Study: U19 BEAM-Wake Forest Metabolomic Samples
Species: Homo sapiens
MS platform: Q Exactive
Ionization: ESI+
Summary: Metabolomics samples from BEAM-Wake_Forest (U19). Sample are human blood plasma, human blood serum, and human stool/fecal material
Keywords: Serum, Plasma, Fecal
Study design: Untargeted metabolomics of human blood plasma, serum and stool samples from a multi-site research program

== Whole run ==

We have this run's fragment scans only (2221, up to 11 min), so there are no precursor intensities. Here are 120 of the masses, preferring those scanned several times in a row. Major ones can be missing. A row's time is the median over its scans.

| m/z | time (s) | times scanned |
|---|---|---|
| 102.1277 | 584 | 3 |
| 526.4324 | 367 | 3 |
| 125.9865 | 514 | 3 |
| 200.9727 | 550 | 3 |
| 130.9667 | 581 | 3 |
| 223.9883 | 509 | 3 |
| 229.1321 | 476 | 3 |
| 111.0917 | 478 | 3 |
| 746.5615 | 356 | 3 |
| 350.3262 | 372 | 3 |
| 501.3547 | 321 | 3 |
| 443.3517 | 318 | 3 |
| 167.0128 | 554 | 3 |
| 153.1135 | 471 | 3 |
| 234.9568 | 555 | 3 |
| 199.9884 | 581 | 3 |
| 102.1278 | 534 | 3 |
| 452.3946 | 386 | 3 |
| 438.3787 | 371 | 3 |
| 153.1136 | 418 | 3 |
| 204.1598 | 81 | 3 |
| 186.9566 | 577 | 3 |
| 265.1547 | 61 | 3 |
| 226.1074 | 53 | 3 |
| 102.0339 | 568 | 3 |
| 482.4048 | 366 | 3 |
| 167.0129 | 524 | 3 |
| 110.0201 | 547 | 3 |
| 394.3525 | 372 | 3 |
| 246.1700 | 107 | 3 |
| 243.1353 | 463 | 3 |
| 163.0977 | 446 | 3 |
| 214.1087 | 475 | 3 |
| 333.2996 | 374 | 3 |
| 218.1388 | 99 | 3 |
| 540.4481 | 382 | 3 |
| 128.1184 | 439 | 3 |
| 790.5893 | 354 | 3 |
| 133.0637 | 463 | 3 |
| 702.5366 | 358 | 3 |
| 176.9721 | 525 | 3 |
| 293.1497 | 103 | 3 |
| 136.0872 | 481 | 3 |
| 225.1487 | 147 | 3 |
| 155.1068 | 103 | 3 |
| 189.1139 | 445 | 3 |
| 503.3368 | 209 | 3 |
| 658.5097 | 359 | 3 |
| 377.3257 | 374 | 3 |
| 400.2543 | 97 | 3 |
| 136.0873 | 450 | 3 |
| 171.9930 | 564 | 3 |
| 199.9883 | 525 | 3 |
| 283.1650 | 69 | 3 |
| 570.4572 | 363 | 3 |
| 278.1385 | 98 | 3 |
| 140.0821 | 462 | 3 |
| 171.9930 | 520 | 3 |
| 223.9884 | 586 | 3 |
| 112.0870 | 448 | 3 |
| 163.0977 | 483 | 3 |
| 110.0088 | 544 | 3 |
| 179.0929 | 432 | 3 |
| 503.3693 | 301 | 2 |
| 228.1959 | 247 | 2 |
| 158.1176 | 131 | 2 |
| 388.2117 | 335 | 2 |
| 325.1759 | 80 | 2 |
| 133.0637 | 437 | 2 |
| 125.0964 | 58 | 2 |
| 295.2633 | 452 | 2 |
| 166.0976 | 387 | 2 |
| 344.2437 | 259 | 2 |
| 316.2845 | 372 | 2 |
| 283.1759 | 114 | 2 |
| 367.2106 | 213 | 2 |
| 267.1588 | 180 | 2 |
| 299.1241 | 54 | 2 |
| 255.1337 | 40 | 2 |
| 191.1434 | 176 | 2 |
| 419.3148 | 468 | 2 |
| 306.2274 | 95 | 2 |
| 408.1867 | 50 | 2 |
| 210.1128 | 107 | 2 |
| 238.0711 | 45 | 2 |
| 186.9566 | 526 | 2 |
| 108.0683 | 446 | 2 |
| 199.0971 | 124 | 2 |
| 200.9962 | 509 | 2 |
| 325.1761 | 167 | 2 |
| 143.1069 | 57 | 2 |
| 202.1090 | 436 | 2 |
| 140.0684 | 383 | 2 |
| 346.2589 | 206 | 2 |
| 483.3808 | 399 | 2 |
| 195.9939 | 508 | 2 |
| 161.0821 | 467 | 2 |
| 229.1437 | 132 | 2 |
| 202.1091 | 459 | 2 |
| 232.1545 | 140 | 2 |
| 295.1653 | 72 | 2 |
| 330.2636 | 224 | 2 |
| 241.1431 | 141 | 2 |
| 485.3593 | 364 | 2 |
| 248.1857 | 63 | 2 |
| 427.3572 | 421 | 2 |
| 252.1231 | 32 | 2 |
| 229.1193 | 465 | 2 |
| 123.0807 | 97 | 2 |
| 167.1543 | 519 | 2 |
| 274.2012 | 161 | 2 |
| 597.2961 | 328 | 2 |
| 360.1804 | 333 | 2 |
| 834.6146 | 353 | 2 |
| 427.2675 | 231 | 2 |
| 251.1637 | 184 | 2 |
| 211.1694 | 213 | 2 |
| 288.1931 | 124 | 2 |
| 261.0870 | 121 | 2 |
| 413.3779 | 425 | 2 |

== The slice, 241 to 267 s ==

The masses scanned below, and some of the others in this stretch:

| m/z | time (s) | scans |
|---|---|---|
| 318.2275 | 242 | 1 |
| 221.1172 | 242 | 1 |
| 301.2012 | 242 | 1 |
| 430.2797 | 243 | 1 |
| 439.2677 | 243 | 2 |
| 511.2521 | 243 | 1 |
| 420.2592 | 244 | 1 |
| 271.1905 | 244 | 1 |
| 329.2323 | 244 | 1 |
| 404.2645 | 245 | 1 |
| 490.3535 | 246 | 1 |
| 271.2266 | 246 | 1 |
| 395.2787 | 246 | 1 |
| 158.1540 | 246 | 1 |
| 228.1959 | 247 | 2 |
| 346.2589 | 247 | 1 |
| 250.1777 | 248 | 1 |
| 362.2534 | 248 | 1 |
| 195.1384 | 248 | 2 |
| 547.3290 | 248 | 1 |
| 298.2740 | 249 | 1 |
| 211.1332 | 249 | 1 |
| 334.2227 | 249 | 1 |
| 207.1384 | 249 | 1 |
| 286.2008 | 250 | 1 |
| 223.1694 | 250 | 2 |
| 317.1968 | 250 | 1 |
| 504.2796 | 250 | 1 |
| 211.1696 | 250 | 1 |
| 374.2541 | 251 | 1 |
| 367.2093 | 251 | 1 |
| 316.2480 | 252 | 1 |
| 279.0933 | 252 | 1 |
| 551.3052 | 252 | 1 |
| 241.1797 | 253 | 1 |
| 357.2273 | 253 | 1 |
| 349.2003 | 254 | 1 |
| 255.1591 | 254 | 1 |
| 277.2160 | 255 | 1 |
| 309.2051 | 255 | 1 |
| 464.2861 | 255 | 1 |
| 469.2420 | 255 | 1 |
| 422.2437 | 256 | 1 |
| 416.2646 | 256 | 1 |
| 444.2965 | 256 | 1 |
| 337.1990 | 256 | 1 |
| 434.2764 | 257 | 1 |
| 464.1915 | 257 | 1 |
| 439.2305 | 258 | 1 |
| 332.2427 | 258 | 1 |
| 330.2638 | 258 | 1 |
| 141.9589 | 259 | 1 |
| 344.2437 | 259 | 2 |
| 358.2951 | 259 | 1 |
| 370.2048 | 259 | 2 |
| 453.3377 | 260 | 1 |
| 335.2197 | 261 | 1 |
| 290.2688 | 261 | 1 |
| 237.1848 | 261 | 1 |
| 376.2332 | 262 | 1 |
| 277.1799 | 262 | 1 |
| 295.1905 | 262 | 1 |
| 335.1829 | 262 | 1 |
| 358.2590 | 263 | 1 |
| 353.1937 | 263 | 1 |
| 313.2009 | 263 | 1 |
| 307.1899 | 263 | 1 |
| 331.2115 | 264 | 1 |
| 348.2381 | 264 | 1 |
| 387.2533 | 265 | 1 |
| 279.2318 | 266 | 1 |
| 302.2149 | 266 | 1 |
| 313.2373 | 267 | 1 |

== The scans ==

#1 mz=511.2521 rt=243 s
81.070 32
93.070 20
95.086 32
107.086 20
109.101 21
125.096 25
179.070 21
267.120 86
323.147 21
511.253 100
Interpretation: Ion formula probably C24H40NaO10+. This ion alone may not settle the call. (p = 0.58).
Peaks:
- 81.070 C6H9+
- 93.070 C7H9+
- 95.086 C7H11+
- 107.086 C8H11+
- 109.101 C8H13+
- 125.096 C8H13O+
- 179.070 C10H11O3+
- 267.120 C12H20NaO5+
- 323.147 C15H24NaO6+ (C9H16O4 lost)
- 511.253 C24H40NaO10+ (precursor)

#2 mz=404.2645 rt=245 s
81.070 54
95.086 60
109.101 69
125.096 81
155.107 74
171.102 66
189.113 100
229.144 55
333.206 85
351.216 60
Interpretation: C20H38NO7+; most likely C20H34O7 as [M+NH4]+. No structure assigned. (p = 0.94).
Peaks:
- 81.070 C6H9+
- 95.086 C7H11+
- 109.101 C8H13+
- 125.096 C8H13O+
- 155.107 C9H15O2+
- 171.102 C9H15O3+
- 189.113 C9H17O4+
- 229.144 C12H21O4+ (C8H17NO3 lost)
- 333.206 C20H29O4+

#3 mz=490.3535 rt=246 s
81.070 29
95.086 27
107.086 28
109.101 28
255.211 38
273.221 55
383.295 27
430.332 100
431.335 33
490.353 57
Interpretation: C29H48NO5+; most likely C29H47NO5 as [M+H]+. No structure assigned. (p = 0.91). Likely class: Steroids and steroid derivatives.
Peaks:
- 81.070 C6H9+
- 95.086 C7H11+
- 107.086 C8H11+
- 109.101 C8H13+
- 255.211 C19H27+
- 273.221 C19H29O+
- 383.295 C26H39O2+ (C3H9NO3 lost)
- 430.332 C27H44NO3+ (C2H4O2 lost)
- 490.353 C29H48NO5+ (precursor)
Possible structures for C29H47NO5 [M+H]+ (probability):
- 0.10 CC(=O)OC1CC(CO)CNC12OC1CC3C4CCC5CC(O)CCC5(C)C4CCC3(C)C1C2C (in silico)
- 0.90 none of these

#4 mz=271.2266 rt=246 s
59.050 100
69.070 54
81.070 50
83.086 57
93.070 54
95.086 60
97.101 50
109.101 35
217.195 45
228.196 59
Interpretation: Ion formula C16H31O3+; adduct and structure open. (p = 0.99).
Peaks:
- 59.050 C3H7O+
- 69.070 C5H9+
- 81.070 C6H9+ (C10H22O3 lost)
- 83.086 C6H11+ (C10H20O3 lost)
- 93.070 C7H9+
- 95.086 C7H11+ (C9H20O3 lost)
- 97.101 C7H13+ (C9H18O3 lost)
- 109.101 C8H13+ (C8H18O3 lost)
- 217.195 C16H25+ (3 H2O lost)

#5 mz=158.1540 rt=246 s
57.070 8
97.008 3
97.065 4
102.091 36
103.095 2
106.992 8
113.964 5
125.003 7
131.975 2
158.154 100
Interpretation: Ion formula C9H20NO+; adduct and structure open. (p = 1.00).
Peaks:
- 57.070 C4H9+ (C5H11NO lost)
- 102.091 C5H12NO+ (C4H8 lost)
- 158.154 C9H20NO+ (precursor)

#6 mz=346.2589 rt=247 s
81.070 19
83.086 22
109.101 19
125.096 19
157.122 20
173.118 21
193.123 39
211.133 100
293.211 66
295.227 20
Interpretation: C18H36NO5+; most likely C18H32O5 as [M+NH4]+. No structure assigned. (p = 0.98).
Peaks:
- 81.070 C6H9+
- 83.086 C6H11+
- 109.101 C8H13+
- 125.096 C8H13O+
- 157.122 C9H17O2+ (C9H19NO3 lost)
- 173.118 C9H17O3+ (C9H19NO2 lost)
- 293.211 C18H29O3+ (2 H2O + NH3 lost)

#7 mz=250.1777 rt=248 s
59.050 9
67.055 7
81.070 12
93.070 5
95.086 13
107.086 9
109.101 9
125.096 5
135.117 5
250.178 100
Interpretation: [M+Na]+ of C13H25NO2; a weak lead is 13-aminotridec-8-enoic acid, NCCCCC=CCCCCCCC(=O)O or something close to it. This ion alone may not settle the call. (p = 0.61).
Peaks:
- 59.050 C3H7O+ (C10H18NNaO lost)
- 67.055 C5H7+ (C8H18NNaO2 lost)
- 81.070 C6H9+ (C7H16NNaO2 lost)
- 93.070 C7H9+
- 95.086 C7H11+ (C6H14NNaO2 lost)
- 107.086 C8H11+
- 109.101 C8H13+ (C5H12NNaO2 lost)
- 125.096 C8H13O+ (C5H12NNaO lost)
- 135.117 C10H15+
- 250.178 C13H25NNaO2+ (precursor)

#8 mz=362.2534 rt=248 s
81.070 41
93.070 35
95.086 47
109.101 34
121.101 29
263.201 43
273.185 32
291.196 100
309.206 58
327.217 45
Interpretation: C18H36NO6+; most likely C18H32O6 as [M+NH4]+. No structure assigned. (p = 0.99).
Peaks:
- 81.070 C6H9+
- 93.070 C7H9+
- 95.086 C7H11+
- 109.101 C8H13+
- 121.101 C9H13+
- 263.201 C17H27O2+
- 273.185 C18H25O2+
- 291.196 C18H27O3+
- 309.206 C18H29O4+ (2 H2O + NH3 lost)
- 327.217 C18H31O5+ (H2O + NH3 lost)

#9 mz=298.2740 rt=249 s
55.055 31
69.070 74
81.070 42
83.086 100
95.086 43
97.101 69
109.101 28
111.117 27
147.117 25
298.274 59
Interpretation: Ion formula C18H36NO2+; adduct and structure open. (p = 1.00).
Peaks:
- 55.055 C4H7+
- 69.070 C5H9+
- 81.070 C6H9+
- 83.086 C6H11+
- 95.086 C7H11+
- 97.101 C7H13+
- 109.101 C8H13+ (C10H23NO2 lost)
- 111.117 C8H15+ (C10H21NO2 lost)
- 147.117 C11H15+
- 298.274 C18H36NO2+ (precursor)

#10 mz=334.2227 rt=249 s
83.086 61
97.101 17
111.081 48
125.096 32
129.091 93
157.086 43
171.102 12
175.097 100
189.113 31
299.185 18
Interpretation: C16H32NO6+; most likely C16H28O6 as [M+NH4]+. No structure assigned. (p = 0.98).
Peaks:
- 83.086 C6H11+
- 97.101 C7H13+
- 111.081 C7H11O+
- 125.096 C8H13O+
- 129.091 C7H13O2+
- 157.086 C8H13O3+ (C8H19NO3 lost)
- 171.102 C9H15O3+ (C7H17NO3 lost)
- 175.097 C8H15O4+ (C8H17NO2 lost)
- 189.113 C9H17O4+ (C7H15NO2 lost)
- 299.185 C16H27O5+ (H2O + NH3 lost)

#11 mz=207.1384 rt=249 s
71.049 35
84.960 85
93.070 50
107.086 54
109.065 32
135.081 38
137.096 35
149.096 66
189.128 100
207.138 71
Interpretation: Ion formula C13H19O2+; adduct and structure open. (p = 1.00).
Peaks:
- 71.049 C4H7O+ (C9H12O lost)
- 93.070 C7H9+ (C6H10O2 lost)
- 107.086 C8H11+ (C5H8O2 lost)
- 109.065 C7H9O+ (C6H10O lost)
- 135.081 C9H11O+ (C4H8O lost)
- 137.096 C9H13O+ (C4H6O lost)
- 149.096 C10H13O+ (C3H6O lost)
- 189.128 C13H17O+ (H2O lost)
- 207.138 C13H19O2+ (precursor)

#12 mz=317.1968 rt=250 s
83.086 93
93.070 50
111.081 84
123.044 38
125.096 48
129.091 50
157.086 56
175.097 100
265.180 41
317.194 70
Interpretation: Comes out with scan 10, and the two masses fit one molecule, C16H28O6, as [M+NH4]+ there and [M+H]+ here. Without that clue: By mass alone: 157.086 C8H13O3+, 129.091 C7H13O2+, 125.096 C8H13O+, 111.081 C7H11O+, 93.070 C7H9+, 83.086 C6H11+.

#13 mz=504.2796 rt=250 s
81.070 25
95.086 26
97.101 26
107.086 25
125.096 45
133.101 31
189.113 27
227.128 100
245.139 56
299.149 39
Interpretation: Ranked ion formulas (unconfirmed): C24H42NO10+ 0.76. Top candidate: [M+NH4]+ of C24H38O10. If C24H42NO10+: assigned product ions: 299.149 C15H23O6+, 245.139 C12H21O5+, 227.128 C12H19O4+, 189.113 C9H17O4+, 133.101 C10H13+, 125.096 C8H13O+, 107.086 C8H11+, 97.101 C7H13+, 95.086 C7H11+, 81.070 C6H9+.

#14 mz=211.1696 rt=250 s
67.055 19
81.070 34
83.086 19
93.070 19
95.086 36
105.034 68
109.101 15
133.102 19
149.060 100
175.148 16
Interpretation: C13H23O2+; most likely C13H22O2 as [M+H]+. No structure assigned. (p = 0.86).
Peaks:
- 67.055 C5H7+ (C8H16O2 lost)
- 81.070 C6H9+ (C7H14O2 lost)
- 83.086 C6H11+ (C7H12O2 lost)
- 93.070 C7H9+ (C6H14O2 lost)
- 95.086 C7H11+ (C6H12O2 lost)
- 109.101 C8H13+ (C5H10O2 lost)
- 133.102 C10H13+
- 175.148 C13H19+ (2 H2O lost)

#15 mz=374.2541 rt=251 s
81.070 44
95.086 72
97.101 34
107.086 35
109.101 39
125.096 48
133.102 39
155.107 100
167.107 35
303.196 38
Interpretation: Ion formula C19H36NO6+; adduct and structure open. This ion alone may not settle the call. (p = 0.92).
Peaks:
- 81.070 C6H9+
- 95.086 C7H11+
- 97.101 C7H13+
- 107.086 C8H11+
- 109.101 C8H13+
- 125.096 C8H13O+
- 133.102 C10H13+
- 155.107 C9H15O2+
- 167.107 C10H15O2+
- 303.196 C19H27O3+

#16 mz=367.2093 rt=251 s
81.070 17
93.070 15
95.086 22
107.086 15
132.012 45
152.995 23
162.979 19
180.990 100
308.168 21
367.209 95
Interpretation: Comes out with scan 8, and the two masses fit one molecule, C18H32O6, as [M+NH4]+ there and [M+Na]+ here. The ion is then C18H32NaO6+.

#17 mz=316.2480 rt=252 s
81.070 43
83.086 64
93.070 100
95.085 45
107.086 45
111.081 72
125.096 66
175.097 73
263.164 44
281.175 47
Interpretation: Ion formula C17H34NO4+; adduct and structure open. (p = 1.00).
Peaks:
- 81.070 C6H9+
- 83.086 C6H11+
- 93.070 C7H9+
- 95.085 C7H11+
- 107.086 C8H11+
- 111.081 C7H11O+
- 125.096 C8H13O+ (C9H21NO3 lost)
- 175.097 C8H15O4+ (C9H19N lost)

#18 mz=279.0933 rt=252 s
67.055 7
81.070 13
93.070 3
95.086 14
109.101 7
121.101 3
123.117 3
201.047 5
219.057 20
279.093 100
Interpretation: Ion formula C18H16OP+; adduct and structure open.

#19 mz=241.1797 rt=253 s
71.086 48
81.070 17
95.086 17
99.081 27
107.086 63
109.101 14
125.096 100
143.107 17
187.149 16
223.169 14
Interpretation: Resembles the [M+H]+ spectrum of FA 18:3;O (m/z 295.2268); the precursor differs by -C4H6. That gives C14H24O3 ([M+H]+). The formula is firmer than the structure.
Peaks:
- 71.086 C5H11+ (C9H14O3 lost)
- 81.070 C6H9+ (C8H16O3 lost)
- 95.086 C7H11+ (C7H14O3 lost)
- 99.081 C6H11O+ (C8H14O2 lost)
- 107.086 C8H11+ (C6H14O3 lost)
- 109.101 C8H13+ (C6H12O3 lost)
- 125.096 C8H13O+ (C6H12O2 lost)
- 187.149 C14H19+ (3 H2O lost)
- 223.169 C14H23O2+ (H2O lost)

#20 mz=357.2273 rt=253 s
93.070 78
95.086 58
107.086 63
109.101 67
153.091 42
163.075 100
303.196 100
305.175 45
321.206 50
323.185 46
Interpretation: C19H33O6+; most likely C19H32O6 as [M+H]+. No structure assigned. (p = 0.91).
Peaks:
- 93.070 C7H9+
- 95.086 C7H11+
- 107.086 C8H11+
- 109.101 C8H13+
- 153.091 C9H13O2+
- 163.075 C10H11O2+
- 303.196 C19H27O3+ (3 H2O lost)
- 305.175 C18H25O4+
- 321.206 C19H29O4+ (2 H2O lost)
- 323.185 C18H27O5+

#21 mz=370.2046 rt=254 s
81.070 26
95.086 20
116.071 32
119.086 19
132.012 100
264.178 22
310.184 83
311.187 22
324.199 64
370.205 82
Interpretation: C19H32NO4S+; most likely C19H31NO4S as [M+H]+. No structure assigned. (p = 0.87). Likely class: Carboxylic acids and derivatives.
Peaks:
- 81.070 C6H9+
- 95.086 C7H11+
- 116.071 C5H10NO2+
- 119.086 C9H11+
- 132.012 C4H6NO2S+
- 264.178 C16H26NS+ (C3H6O4 lost)
- 310.184 C17H28NO2S+ (C2H4O2 lost)
- 324.199 C18H30NO2S+ (CH2O2 lost)
- 370.205 C19H32NO4S+ (precursor)

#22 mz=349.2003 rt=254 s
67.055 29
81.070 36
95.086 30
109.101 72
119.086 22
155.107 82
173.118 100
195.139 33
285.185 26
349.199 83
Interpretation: Ion formula probably C18H30NaO5+. (p = 0.67).
Peaks:
- 67.055 C5H7+
- 81.070 C6H9+
- 95.086 C7H11+
- 109.101 C8H13+
- 119.086 C9H11+
- 155.107 C9H15O2+ (C9H15NaO3 lost)
- 173.118 C9H17O3+ (C9H13NaO2 lost)
- 195.139 C12H19O2+ (C6H11NaO3 lost)
- 349.199 C18H30NaO5+ (precursor)

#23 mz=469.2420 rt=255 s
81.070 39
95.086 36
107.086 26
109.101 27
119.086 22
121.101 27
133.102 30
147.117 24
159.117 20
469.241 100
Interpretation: Ion formula probably C22H38NaO9+. A better scan would help confirm this. (p = 0.67).
Peaks:
- 81.070 C6H9+
- 95.086 C7H11+
- 107.086 C8H11+
- 109.101 C8H13+
- 119.086 C9H11+
- 121.101 C9H13+
- 133.102 C10H13+
- 147.117 C11H15+
- 159.117 C12H15+
- 469.241 C22H38NaO9+ (precursor)

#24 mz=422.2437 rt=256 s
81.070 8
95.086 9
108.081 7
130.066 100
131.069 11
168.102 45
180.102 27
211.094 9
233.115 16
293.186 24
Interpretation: C25H32N3O3+; most likely C25H31N3O3 as [M+H]+. No structure assigned. (p = 0.85).
Peaks:
- 81.070 C6H9+
- 95.086 C7H11+
- 108.081 C7H10N+
- 130.066 C9H8N+
- 168.102 C9H14NO2+
- 180.102 C10H14NO2+
- 233.115 C12H15N3O2+•
- 293.186 C16H25N2O3+ (C9H7N lost)

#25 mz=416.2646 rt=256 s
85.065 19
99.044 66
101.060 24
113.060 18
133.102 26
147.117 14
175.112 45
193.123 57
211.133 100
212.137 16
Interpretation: C21H38NO7+; most likely C21H34O7 as [M+NH4]+. No structure assigned. (p = 0.96).
Peaks:
- 85.065 C5H9O+
- 99.044 C5H7O2+
- 101.060 C5H9O2+
- 113.060 C6H9O2+
- 133.102 C10H13+
- 147.117 C11H15+
- 175.112 C12H15O+
- 193.123 C12H17O2+
- 211.133 C12H19O3+

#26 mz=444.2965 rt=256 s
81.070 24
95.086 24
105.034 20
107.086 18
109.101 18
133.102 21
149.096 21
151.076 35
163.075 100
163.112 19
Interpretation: C23H42NO7+; most likely C23H38O7 as [M+NH4]+. No structure assigned. A better scan would help confirm this. (p = 0.75).
Peaks:
- 81.070 C6H9+
- 95.086 C7H11+
- 105.034 C7H5O+
- 107.086 C8H11+
- 109.101 C8H13+
- 133.102 C10H13+
- 149.096 C10H13O+
- 151.076 C9H11O2+
- 163.075 C10H11O2+
- 163.112 C11H15O+

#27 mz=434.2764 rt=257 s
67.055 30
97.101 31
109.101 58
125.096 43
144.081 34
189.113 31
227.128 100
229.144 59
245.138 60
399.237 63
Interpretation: Ion formula C21H40NO8+; adduct and structure open. (p = 0.99).
Peaks:
- 67.055 C5H7+
- 97.101 C7H13+
- 109.101 C8H13+
- 125.096 C8H13O+
- 189.113 C9H17O4+
- 227.128 C12H19O4+
- 229.144 C12H21O4+
- 245.138 C12H21O5+ (C9H19NO3 lost)
- 399.237 C21H35O7+ (H2O + NH3 lost)

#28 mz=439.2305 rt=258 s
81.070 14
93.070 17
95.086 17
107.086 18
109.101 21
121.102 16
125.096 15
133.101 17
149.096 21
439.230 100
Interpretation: Ion formula probably C21H36NaO8+. (p = 0.57).
Peaks:
- 81.070 C6H9+
- 93.070 C7H9+
- 95.086 C7H11+
- 107.086 C8H11+
- 109.101 C8H13+
- 121.102 C9H13+
- 125.096 C8H13O+
- 133.101 C10H13+
- 149.096 C10H13O+
- 439.230 C21H36NaO8+ (precursor)

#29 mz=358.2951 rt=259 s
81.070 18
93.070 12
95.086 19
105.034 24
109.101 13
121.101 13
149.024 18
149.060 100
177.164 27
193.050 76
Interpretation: Ion formula C20H40NO4+; adduct and structure open. This ion alone may not settle the call. (p = 0.92).
Peaks:
- 81.070 C6H9+
- 93.070 C7H9+
- 95.086 C7H11+
- 105.034 C7H5O+
- 109.101 C8H13+
- 121.101 C9H13+
- 149.060 C9H9O2+
- 177.164 C13H21+

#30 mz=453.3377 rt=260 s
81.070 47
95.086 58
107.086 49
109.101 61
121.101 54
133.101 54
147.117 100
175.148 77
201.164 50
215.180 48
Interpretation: Ion formula C30H45O3+; adduct and structure open. (p = 1.00). Likely class: Prenol lipids.
Peaks:
- 81.070 C6H9+
- 95.086 C7H11+
- 107.086 C8H11+
- 109.101 C8H13+
- 121.101 C9H13+
- 133.101 C10H13+
- 147.117 C11H15+
- 175.148 C13H19+
- 201.164 C15H21+
- 215.180 C16H23+

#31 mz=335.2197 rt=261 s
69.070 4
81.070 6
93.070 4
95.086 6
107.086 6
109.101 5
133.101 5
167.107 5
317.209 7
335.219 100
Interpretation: Ion formula C18H32NaO4+; adduct and structure open. This ion alone may not settle the call. (p = 0.94).
Peaks:
- 69.070 C5H9+
- 81.070 C6H9+
- 93.070 C7H9+
- 95.086 C7H11+
- 107.086 C8H11+
- 109.101 C8H13+
- 133.101 C10H13+
- 167.107 C10H15O2+ (C8H17NaO2 lost)
- 317.209 C18H30NaO3+ (H2O lost)
- 335.219 C18H32NaO4+ (precursor)

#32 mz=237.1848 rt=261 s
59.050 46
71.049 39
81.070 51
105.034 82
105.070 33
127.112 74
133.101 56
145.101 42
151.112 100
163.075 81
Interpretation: C15H25O2+; most likely C15H24O2 as [M+H]+. No structure assigned. (p = 0.92).
Peaks:
- 59.050 C3H7O+ (C12H18O lost)
- 71.049 C4H7O+ (C11H18O lost)
- 81.070 C6H9+ (C9H16O2 lost)
- 105.034 C7H5O+
- 105.070 C8H9+ (C7H16O2 lost)
- 127.112 C8H15O+ (C7H10O lost)
- 133.101 C10H13+ (C5H12O2 lost)
- 151.112 C10H15O+ (C5H10O lost)

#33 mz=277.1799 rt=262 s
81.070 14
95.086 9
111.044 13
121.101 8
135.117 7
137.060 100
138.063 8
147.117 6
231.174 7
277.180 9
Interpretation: Ion formula C17H25O3+; adduct and structure open. (p = 1.00).
Peaks:
- 81.070 C6H9+ (C11H16O3 lost)
- 95.086 C7H11+ (C10H14O3 lost)
- 111.044 C6H7O2+ (C11H18O lost)
- 121.101 C9H13+ (C8H12O3 lost)
- 135.117 C10H15+ (C7H10O3 lost)
- 137.060 C8H9O2+ (C9H16O lost)
- 147.117 C11H15+ (C6H10O3 lost)
- 231.174 C16H23O+ (CH2O2 lost)
- 277.180 C17H25O3+ (precursor)

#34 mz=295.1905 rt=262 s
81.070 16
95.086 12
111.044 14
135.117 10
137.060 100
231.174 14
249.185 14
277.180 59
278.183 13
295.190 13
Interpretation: Ion formula C17H27O4+; adduct and structure open. (p = 0.99).
Peaks:
- 81.070 C6H9+
- 95.086 C7H11+
- 111.044 C6H7O2+ (C11H20O2 lost)
- 135.117 C10H15+ (C7H12O4 lost)
- 137.060 C8H9O2+ (C9H18O2 lost)
- 231.174 C16H23O+ (CH2O2 + H2O lost)
- 249.185 C16H25O2+ (CH2O2 lost)
- 277.180 C17H25O3+ (H2O lost)
- 295.190 C17H27O4+ (precursor)

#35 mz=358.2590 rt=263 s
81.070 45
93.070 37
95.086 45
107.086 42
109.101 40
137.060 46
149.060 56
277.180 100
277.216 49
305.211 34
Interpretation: Ion formula C19H36NO5+; adduct and structure open. (p = 0.97).
Peaks:
- 81.070 C6H9+
- 93.070 C7H9+
- 95.086 C7H11+
- 107.086 C8H11+
- 109.101 C8H13+
- 137.060 C8H9O2+
- 149.060 C9H9O2+
- 277.180 C17H25O3+
- 277.216 C18H29O2+
- 305.211 C19H29O3+ (2 H2O + NH3 lost)

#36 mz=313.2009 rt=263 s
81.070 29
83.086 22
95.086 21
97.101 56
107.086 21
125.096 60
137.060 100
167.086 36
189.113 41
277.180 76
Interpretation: Ion formula probably C17H29O5+. (p = 0.77).
Peaks:
- 81.070 C6H9+
- 83.086 C6H11+
- 95.086 C7H11+
- 97.101 C7H13+
- 107.086 C8H11+
- 125.096 C8H13O+ (C9H16O4 lost)
- 137.060 C8H9O2+ (C9H20O3 lost)
- 167.086 C13H11+
- 189.113 C9H17O4+ (C8H12O lost)
- 277.180 C17H25O3+ (2 H2O lost)

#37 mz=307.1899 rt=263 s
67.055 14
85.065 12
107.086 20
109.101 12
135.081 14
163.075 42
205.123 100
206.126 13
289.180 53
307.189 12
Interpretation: Ion formula C18H27O4+; adduct and structure open. (p = 1.00).
Peaks:
- 67.055 C5H7+
- 85.065 C5H9O+
- 107.086 C8H11+
- 109.101 C8H13+ (C10H14O4 lost)
- 135.081 C9H11O+ (C9H16O3 lost)
- 163.075 C10H11O2+ (C8H16O2 lost)
- 205.123 C13H17O2+ (C5H10O2 lost)
- 289.180 C18H25O3+ (H2O lost)
- 307.189 C18H27O4+ (precursor)

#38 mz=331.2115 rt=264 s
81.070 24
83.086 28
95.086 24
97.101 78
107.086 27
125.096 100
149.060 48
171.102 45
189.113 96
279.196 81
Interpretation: C17H31O6+; most likely C17H30O6 as [M+H]+. No structure assigned. (p = 0.92).
Peaks:
- 81.070 C6H9+
- 83.086 C6H11+
- 95.086 C7H11+
- 97.101 C7H13+
- 107.086 C8H11+
- 125.096 C8H13O+
- 149.060 C9H9O2+
- 171.102 C9H15O3+ (C8H16O3 lost)
- 189.113 C9H17O4+ (C8H14O2 lost)
Possible structures for C17H30O6 [M+H]+ (probability):
- 0.10 O=C(O)CCCCCCCOC(=O)CCCCCCCC(=O)O (in silico)
- 0.90 none of these

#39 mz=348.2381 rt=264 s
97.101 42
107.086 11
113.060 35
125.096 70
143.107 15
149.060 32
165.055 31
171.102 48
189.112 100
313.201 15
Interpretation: Comes out with scan 38, and together they fit one molecule, C17H30O6, as [M+H]+ there and [M+NH4]+ here. That would make the ion C17H34NO6+.
Peaks:
- 97.101 C7H13+
- 107.086 C8H11+
- 113.060 C6H9O2+
- 125.096 C8H13O+
- 143.107 C8H15O2+
- 149.060 C9H9O2+
- 165.055 C9H9O3+
- 171.102 C9H15O3+ (C8H19NO3 lost)
- 189.112 C9H17O4+ (C8H17NO2 lost)
- 313.201 C17H29O5+ (H2O + NH3 lost)

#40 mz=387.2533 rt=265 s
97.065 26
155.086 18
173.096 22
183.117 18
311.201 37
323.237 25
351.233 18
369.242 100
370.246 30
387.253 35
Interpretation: Ion formula C24H35O4+; adduct and structure open. (p = 1.00). Likely class: Steroids and steroid derivatives.
Peaks:
- 97.065 C6H9O+
- 155.086 C12H11+
- 173.096 C12H13O+
- 183.117 C14H15+
- 311.201 C21H27O2+ (C3H8O2 lost)
- 323.237 C23H31O+ (CH2O2 + H2O lost)
- 351.233 C24H31O2+ (2 H2O lost)
- 369.242 C24H33O3+ (H2O lost)
- 387.253 C24H35O4+ (precursor)
Possible structures (probability):
- 0.30 12alpha-hydroxy-3-oxochola-4,6-dien-24-oate, CC(CCC(=O)O)C1CCC2C3C=CC4=CC(=O)CCC4(C)C3CC(O)C12C as [M+H]+
- 0.05 7alpha,12alpha-dihydroxy-3-oxochol-4-en-24-oate, CC(CCC(=O)O)C1CCC2C3C(O)CC4=CC(=O)CCC4(C)C3CC(O)C12C as [M+H-H2O]+
- 0.65 none of these

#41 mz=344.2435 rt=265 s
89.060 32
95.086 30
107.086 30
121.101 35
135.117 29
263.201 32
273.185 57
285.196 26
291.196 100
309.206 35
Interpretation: C18H34NO5+; most likely C18H30O5 as [M+NH4]+. No structure assigned. (p = 0.95).
Peaks:
- 95.086 C7H11+
- 107.086 C8H11+
- 121.101 C9H13+
- 135.117 C10H15+
- 263.201 C17H27O2+
- 273.185 C18H25O2+
- 291.196 C18H27O3+ (2 H2O + NH3 lost)
- 309.206 C18H29O4+ (H2O + NH3 lost)

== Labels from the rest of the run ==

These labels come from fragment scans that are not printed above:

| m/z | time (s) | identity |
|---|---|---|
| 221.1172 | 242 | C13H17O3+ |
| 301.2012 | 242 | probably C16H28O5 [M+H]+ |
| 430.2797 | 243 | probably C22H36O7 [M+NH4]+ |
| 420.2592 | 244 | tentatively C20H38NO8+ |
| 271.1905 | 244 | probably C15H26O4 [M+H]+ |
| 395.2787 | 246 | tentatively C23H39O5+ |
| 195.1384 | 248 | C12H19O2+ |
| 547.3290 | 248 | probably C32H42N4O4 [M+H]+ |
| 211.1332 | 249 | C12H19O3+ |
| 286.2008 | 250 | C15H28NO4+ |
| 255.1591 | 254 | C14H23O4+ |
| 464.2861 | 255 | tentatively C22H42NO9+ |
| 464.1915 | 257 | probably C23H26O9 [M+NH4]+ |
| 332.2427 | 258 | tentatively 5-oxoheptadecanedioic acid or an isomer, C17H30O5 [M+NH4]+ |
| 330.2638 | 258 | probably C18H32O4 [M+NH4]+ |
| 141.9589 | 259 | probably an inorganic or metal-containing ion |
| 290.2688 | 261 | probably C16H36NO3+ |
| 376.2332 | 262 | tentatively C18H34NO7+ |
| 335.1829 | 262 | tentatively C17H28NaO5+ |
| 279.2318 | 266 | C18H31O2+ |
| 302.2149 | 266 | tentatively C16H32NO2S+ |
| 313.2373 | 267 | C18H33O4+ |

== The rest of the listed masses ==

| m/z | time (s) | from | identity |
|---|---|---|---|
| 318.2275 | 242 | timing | probably [M+NH4]+ of the molecule that gives 301.2012 (C16H28O5) |
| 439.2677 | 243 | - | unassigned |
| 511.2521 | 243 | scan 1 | tentatively C24H40NaO10+ |
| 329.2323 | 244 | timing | probably [M+H]+ of the molecule that gives 346.2589 (C18H32O5) |
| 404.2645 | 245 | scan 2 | probably C20H34O7 [M+NH4]+ |
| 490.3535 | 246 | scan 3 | probably C29H47NO5 [M+H]+ |
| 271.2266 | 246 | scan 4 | C16H31O3+ |
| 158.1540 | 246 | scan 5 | C9H20NO+ |
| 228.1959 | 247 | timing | probably [M+H]+ of the molecule that gives 250.1777 (tentatively 13-aminotridec-8-enoic acid or an isomer) |
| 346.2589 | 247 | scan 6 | probably C18H32O5 [M+NH4]+ |
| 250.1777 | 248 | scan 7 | tentatively 13-aminotridec-8-enoic acid or an isomer, C13H25NO2 [M+Na]+ |
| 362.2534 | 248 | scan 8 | probably C18H32O6 [M+NH4]+ |
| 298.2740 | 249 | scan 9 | C18H36NO2+ |
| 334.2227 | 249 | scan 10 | probably C16H28O6 [M+NH4]+ |
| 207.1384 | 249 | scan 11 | C13H19O2+ |
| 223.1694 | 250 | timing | probably [M+H-H2O]+ of the molecule that gives 241.1797 (C14H24O3) |
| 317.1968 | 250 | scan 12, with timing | probably [M+H]+ of the molecule that gives 334.2227 (C16H28O6) |
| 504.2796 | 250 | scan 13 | unassigned |
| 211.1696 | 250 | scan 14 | probably C13H22O2 [M+H]+ |
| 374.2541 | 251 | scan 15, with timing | probably [M+NH4]+ of the molecule that gives 357.2273 (C19H32O6) |
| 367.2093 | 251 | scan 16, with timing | probably [M+Na]+ of the molecule that gives 362.2534 (C18H32O6) |
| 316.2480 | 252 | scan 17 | C17H34NO4+ |
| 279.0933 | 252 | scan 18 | probably C18H16OP+ |
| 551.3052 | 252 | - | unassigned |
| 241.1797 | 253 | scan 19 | probably C14H24O3 [M+H]+ |
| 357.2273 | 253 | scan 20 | probably C19H32O6 [M+H]+ |
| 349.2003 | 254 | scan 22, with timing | probably [M+Na]+ of the molecule that gives 344.2437 (C18H30O5) |
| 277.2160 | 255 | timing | probably [M+H-2H2O]+ of the molecule that gives 330.2638 (C18H32O4) |
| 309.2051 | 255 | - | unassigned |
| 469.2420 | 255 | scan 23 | tentatively C22H38NaO9+ |
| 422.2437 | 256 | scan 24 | probably C25H31N3O3 [M+H]+ |
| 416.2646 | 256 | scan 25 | probably C21H34O7 [M+NH4]+ |
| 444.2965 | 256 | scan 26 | probably C23H38O7 [M+NH4]+ |
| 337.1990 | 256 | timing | probably [M+Na]+ of the molecule that gives 332.2427 (tentatively 5-oxoheptadecanedioic acid or an isomer) |
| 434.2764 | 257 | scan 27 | C21H40NO8+ |
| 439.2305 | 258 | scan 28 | tentatively C21H36NaO8+ |
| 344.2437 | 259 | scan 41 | probably C18H30O5 [M+NH4]+ |
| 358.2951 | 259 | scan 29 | probably C20H40NO4+ |
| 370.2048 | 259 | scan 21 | probably C19H31NO4S [M+H]+ |
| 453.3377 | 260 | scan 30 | C30H45O3+ |
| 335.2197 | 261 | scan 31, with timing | probably [M+Na]+ of the molecule that gives 330.2638 (C18H32O4) |
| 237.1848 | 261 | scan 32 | probably C15H24O2 [M+H]+ |
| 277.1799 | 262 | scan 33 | C17H25O3+ |
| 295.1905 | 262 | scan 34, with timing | probably [M+H-2H2O]+ of the molecule that gives 331.2115 (C17H30O6) |
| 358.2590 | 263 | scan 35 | C19H36NO5+ |
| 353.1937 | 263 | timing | probably [M+Na]+ of the molecule that gives 331.2115 (C17H30O6) |
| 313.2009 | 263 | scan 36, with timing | probably [M+H-H2O]+ of the molecule that gives 331.2115 (C17H30O6) |
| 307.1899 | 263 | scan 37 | C18H27O4+ |
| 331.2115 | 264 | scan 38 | probably C17H30O6 [M+H]+ |
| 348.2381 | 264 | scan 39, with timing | probably [M+NH4]+ of the molecule that gives 331.2115 (C17H30O6) |
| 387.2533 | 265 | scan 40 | C24H35O4+ |

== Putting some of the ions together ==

- At 242 s, 2 masses probably come from one molecule, C16H28O5: 301.2012 [M+H]+ and 318.2275 [M+NH4]+.
- At 247 s, 2 masses probably come from one molecule, C18H32O5: 346.2589 [M+NH4]+ and 329.2323 [M+H]+.
- At 248 s, 2 masses probably come from one molecule, tentatively 13-aminotridec-8-enoic acid or an isomer (C13H25NO2): 250.1777 [M+Na]+ and 228.1959 [M+H]+.
- At 248 s, 2 masses probably come from one molecule, C18H32O6: 362.2534 [M+NH4]+ and 367.2093 [M+Na]+.
- At 249 s, 2 masses probably come from one molecule, C16H28O6: 334.2227 [M+NH4]+ and 317.1968 [M+H]+.
- At 253 s, 2 masses probably come from one molecule, C14H24O3: 241.1797 [M+H]+ and 223.1694 [M+H-H2O]+.
- At 253 s, 2 masses probably come from one molecule, C19H32O6: 357.2273 [M+H]+ and 374.2541 [M+NH4]+.
- At 258 s, 2 masses probably come from one molecule, tentatively 5-oxoheptadecanedioic acid or an isomer (C17H30O5): 332.2427 [M+NH4]+ and 337.1990 [M+Na]+.
- At 258 s, 3 masses probably come from one molecule, C18H32O4: 330.2638 [M+NH4]+, 335.2197 [M+Na]+ and 277.2160 [M+H-2H2O]+.
- At 259 s, 2 masses probably come from one molecule, C18H30O5: 344.2437 [M+NH4]+ and 349.2003 [M+Na]+.
- At 264 s, 5 masses probably come from one molecule, C17H30O6: 331.2115 [M+H]+, 353.1937 [M+Na]+, 348.2381 [M+NH4]+, 313.2009 [M+H-H2O]+ and 295.1905 [M+H-2H2O]+.